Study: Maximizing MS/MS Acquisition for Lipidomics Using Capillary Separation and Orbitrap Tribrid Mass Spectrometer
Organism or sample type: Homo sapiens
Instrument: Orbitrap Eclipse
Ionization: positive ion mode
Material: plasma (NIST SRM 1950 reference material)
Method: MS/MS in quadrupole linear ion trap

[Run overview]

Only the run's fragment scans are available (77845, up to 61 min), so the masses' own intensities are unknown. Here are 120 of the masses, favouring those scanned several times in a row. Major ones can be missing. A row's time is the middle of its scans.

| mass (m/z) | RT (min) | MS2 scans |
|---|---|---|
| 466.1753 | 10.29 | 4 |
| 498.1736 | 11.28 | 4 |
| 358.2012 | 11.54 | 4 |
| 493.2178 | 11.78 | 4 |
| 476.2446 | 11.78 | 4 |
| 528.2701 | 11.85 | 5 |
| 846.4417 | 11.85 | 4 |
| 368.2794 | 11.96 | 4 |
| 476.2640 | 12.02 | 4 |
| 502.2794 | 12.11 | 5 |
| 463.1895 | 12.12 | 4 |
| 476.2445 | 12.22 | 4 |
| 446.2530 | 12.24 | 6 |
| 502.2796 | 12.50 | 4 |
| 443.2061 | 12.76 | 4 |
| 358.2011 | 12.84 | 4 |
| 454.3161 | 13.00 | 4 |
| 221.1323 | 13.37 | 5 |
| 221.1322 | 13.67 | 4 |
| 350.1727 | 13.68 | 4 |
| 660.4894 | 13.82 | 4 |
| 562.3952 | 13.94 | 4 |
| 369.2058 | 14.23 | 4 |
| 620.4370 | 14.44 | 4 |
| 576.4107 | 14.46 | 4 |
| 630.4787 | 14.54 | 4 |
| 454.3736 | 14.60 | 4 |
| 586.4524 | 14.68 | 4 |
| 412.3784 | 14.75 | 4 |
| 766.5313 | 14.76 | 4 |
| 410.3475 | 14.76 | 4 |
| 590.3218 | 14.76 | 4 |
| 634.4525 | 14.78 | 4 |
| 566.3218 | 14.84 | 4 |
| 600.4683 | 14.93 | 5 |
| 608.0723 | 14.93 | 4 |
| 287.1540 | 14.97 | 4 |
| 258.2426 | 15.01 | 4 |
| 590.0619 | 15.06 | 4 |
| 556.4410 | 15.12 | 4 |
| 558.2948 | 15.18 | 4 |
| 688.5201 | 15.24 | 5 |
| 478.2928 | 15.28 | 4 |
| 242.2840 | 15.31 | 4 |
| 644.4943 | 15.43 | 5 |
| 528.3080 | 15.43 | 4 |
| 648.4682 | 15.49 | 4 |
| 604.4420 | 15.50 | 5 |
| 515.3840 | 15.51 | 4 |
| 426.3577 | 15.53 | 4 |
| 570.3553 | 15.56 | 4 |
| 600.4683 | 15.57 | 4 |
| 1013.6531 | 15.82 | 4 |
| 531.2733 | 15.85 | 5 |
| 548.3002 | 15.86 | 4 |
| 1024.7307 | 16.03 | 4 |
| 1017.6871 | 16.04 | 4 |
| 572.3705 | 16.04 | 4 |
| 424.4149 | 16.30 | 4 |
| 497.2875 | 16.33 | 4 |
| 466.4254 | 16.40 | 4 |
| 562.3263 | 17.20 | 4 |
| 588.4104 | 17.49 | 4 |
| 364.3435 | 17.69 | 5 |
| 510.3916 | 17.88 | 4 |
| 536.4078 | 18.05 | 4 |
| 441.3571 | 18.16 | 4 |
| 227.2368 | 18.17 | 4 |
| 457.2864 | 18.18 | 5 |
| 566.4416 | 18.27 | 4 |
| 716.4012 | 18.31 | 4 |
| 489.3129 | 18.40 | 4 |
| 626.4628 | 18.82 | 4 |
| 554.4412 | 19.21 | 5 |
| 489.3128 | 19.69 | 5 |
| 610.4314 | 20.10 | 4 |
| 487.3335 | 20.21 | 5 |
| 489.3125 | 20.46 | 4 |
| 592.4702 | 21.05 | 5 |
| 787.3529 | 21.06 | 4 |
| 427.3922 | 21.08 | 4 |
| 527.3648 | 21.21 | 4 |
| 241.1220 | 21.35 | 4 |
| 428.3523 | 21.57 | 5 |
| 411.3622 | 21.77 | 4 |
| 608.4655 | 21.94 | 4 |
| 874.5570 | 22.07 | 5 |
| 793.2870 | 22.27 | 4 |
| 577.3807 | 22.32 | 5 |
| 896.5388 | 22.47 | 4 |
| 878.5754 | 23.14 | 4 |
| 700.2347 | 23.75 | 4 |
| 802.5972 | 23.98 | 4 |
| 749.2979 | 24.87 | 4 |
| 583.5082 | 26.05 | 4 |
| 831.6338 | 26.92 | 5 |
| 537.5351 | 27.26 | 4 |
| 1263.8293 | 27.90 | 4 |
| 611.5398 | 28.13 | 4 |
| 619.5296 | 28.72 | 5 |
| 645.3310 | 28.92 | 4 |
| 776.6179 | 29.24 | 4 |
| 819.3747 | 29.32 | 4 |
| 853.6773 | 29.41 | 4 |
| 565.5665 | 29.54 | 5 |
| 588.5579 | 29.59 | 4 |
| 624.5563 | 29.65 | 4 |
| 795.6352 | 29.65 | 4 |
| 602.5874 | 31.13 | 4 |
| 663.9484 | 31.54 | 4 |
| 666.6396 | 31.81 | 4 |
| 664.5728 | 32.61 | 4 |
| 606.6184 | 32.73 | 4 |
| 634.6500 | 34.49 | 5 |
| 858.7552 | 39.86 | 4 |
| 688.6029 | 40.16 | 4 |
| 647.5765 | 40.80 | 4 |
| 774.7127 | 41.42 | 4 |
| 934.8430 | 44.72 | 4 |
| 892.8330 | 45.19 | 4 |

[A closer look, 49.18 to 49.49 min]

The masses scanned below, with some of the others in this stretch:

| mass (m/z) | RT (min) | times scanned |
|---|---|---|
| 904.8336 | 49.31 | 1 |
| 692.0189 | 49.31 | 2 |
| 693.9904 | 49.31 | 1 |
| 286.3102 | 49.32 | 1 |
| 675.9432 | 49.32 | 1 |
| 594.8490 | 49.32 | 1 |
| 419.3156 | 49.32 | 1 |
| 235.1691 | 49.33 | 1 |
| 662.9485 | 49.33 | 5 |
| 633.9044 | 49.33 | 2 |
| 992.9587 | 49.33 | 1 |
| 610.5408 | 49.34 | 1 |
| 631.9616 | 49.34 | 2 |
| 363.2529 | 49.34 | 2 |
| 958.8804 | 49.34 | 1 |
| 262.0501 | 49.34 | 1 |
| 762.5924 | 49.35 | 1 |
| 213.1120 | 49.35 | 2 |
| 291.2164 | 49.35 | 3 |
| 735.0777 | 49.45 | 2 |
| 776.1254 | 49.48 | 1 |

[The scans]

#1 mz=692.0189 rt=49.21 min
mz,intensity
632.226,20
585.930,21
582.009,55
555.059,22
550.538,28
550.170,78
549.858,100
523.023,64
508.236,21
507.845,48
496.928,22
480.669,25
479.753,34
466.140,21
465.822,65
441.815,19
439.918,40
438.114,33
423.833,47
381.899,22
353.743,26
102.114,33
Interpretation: Likely inorganic or metal-containing ion. (p = 0.65)

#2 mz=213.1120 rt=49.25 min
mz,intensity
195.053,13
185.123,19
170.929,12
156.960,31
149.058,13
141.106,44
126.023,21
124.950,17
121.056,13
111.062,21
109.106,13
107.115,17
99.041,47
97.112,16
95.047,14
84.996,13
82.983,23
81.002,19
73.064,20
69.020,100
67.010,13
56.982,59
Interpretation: Best ion formula, uncertain: C11H17O4+. This spectrum alone may not be enough to confirm it. Some main peaks are unassigned, so the spectrum may be mixed.

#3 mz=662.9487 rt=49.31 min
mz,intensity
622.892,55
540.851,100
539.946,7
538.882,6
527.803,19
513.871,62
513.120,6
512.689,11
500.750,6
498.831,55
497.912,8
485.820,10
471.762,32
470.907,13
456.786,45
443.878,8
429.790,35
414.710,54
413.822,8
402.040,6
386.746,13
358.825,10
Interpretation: Likely inorganic or metal-containing ion. (p = 0.65)

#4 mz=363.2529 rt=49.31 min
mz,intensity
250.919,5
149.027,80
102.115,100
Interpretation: Best ion formula, uncertain: C22H35O4+. Some main peaks are unassigned, so the spectrum may be mixed.

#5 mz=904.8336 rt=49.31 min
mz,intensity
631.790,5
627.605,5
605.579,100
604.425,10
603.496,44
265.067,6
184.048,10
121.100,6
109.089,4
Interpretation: Best ion formula, uncertain: C57H110NO6+.

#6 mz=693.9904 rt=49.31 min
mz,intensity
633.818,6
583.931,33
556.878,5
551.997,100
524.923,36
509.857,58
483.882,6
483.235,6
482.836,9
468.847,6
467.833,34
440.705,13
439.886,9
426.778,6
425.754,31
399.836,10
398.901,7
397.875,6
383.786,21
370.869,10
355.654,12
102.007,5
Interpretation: Likely inorganic or metal-containing ion. (p = 0.65)

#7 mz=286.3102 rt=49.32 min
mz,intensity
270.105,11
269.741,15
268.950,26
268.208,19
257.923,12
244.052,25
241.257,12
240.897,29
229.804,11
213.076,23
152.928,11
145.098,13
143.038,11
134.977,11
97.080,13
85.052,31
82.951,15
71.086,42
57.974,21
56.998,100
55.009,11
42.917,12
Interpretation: Best ion formula, uncertain: C18H40NO+. Some main peaks are unassigned, so the spectrum may be mixed.

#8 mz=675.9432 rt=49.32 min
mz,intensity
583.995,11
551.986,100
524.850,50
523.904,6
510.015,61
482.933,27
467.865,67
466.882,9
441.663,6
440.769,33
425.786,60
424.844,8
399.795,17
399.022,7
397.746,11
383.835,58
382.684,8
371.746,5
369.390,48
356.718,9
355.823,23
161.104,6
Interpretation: Likely inorganic or metal-containing ion. (p = 0.65)

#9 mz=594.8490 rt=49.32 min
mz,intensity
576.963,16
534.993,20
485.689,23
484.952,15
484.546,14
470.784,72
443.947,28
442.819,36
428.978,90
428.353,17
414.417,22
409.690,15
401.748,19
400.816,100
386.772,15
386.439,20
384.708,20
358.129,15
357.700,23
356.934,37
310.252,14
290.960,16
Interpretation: Likely inorganic or metal-containing ion. (p = 0.65)

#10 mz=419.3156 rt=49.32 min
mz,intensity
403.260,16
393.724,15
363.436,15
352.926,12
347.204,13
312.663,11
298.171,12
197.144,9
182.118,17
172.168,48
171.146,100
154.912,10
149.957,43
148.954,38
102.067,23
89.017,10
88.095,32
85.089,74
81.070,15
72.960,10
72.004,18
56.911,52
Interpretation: Best ion formula, uncertain: C26H43O4+. Some main peaks are unassigned, so the spectrum may be mixed.

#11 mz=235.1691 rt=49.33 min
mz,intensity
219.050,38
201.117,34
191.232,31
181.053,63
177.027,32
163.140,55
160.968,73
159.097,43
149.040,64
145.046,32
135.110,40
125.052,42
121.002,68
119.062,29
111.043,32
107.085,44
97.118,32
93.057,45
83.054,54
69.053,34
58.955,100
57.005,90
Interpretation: Best ion formula, uncertain: C15H23O2+. Some main peaks are unassigned, so the spectrum may be mixed.

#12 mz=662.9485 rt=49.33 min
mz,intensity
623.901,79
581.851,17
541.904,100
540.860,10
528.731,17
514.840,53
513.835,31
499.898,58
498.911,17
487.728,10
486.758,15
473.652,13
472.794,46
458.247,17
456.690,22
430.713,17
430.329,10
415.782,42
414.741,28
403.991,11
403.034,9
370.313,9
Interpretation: Likely inorganic or metal-containing ion. (p = 0.65)

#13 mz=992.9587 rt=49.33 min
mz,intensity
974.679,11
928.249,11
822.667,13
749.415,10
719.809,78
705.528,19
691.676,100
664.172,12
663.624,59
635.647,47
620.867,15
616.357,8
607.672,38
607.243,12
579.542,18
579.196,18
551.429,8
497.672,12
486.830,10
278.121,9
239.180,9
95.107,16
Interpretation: [M+NH4]+ of TG 60:0, C63H122O6 (rule-based lipid annotation). Only the total of carbons and double bonds is known.
Peak assignments:
- m/z 607.672 C42H87O+

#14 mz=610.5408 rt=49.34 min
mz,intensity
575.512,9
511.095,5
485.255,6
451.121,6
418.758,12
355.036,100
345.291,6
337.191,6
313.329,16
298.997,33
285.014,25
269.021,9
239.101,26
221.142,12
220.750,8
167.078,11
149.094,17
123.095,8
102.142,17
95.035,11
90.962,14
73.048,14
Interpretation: No confident match or formula.

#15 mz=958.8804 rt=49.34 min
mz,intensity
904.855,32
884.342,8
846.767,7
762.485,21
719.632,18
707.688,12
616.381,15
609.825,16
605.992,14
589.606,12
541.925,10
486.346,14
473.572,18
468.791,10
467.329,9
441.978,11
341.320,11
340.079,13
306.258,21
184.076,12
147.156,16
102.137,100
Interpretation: Best ion formula, uncertain: C61H116NO6+. Some main peaks are unassigned, so the spectrum may be mixed.

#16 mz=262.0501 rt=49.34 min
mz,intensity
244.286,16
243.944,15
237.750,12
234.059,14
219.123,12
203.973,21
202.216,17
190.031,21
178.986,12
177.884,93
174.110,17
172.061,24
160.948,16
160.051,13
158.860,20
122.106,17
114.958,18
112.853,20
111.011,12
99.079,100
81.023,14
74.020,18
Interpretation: No confident match or formula.

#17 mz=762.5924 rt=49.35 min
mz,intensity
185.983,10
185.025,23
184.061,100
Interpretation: Best ion formula, uncertain: C42H83NO8P+. What was isolated is the M+2 isotope of that ion.

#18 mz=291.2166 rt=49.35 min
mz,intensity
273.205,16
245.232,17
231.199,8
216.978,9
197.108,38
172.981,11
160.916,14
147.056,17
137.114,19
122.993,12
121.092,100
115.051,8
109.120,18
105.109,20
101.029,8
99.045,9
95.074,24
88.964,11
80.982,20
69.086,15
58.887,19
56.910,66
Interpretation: Precursor loses H2O to 273.205.

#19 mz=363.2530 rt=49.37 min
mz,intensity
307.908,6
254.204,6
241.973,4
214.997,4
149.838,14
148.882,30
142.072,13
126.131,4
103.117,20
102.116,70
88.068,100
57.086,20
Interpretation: Best ion formula, uncertain: C22H35O4+. Some main peaks are unassigned, so the spectrum may be mixed.

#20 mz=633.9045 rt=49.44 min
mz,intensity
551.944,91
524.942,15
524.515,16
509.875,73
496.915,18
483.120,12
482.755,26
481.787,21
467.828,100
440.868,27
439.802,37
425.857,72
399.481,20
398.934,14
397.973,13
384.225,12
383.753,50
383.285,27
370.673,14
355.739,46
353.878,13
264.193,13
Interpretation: Likely inorganic or metal-containing ion. (p = 0.65)

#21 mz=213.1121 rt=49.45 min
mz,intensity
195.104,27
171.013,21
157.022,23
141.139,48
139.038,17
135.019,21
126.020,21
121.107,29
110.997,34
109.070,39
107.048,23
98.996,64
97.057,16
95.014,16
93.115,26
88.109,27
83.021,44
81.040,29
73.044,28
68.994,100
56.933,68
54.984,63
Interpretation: Best ion formula, uncertain: C11H17O4+. Some main peaks are unassigned, so the spectrum may be mixed.

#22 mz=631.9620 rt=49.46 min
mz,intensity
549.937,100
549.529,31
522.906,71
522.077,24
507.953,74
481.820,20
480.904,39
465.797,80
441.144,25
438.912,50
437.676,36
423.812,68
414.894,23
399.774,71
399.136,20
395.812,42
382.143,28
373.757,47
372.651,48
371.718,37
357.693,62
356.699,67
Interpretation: Likely inorganic or metal-containing ion. (p = 0.65)

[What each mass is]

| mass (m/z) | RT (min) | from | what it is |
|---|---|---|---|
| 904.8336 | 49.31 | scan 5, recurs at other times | tentatively C57H110NO6+ (perhaps background, or a peak's tail) |
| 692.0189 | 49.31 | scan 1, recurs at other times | probably an inorganic or metal-containing ion (perhaps background, or a peak's tail) |
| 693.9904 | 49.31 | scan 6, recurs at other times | probably an inorganic or metal-containing ion (perhaps background, or a peak's tail) |
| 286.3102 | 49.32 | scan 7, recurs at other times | tentatively C18H40NO+ (the spectrum may be mixed) (perhaps background, or a peak's tail) |
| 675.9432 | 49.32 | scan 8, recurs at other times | probably an inorganic or metal-containing ion (perhaps background, or a peak's tail) |
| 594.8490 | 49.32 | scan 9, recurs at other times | probably an inorganic or metal-containing ion (perhaps background, or a peak's tail) |
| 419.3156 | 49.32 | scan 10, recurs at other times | tentatively C26H43O4+ (the spectrum may be mixed) (perhaps background, or a peak's tail) |
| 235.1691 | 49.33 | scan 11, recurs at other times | tentatively C15H23O2+ (the spectrum may be mixed) (perhaps background, or a peak's tail) |
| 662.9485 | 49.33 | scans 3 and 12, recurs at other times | probably an inorganic or metal-containing ion (perhaps background, or a peak's tail) |
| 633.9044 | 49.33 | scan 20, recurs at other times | probably an inorganic or metal-containing ion (perhaps background, or a peak's tail) |
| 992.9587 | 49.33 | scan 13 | TG 60:0, C63H122O6 [M+NH4]+ |
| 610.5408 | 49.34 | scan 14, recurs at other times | unlabelled (perhaps background, or a peak's tail) |
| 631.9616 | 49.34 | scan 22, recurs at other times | probably an inorganic or metal-containing ion (perhaps background, or a peak's tail) |
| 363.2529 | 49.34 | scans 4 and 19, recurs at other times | tentatively C22H35O4+ (the spectrum may be mixed) (perhaps background, or a peak's tail) |
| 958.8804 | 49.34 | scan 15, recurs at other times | tentatively C61H116NO6+ (the spectrum may be mixed) (perhaps background, or a peak's tail) |
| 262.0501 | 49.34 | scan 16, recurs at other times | unlabelled (perhaps background, or a peak's tail) |
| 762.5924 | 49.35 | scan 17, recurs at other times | perhaps an isotope peak of C42H83NO8P+ (perhaps background, or a peak's tail) |
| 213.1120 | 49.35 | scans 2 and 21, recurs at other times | tentatively C11H17O4+ (the spectrum may be mixed) (perhaps background, or a peak's tail) |
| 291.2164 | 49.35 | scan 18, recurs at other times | unlabelled (perhaps background, or a peak's tail) |
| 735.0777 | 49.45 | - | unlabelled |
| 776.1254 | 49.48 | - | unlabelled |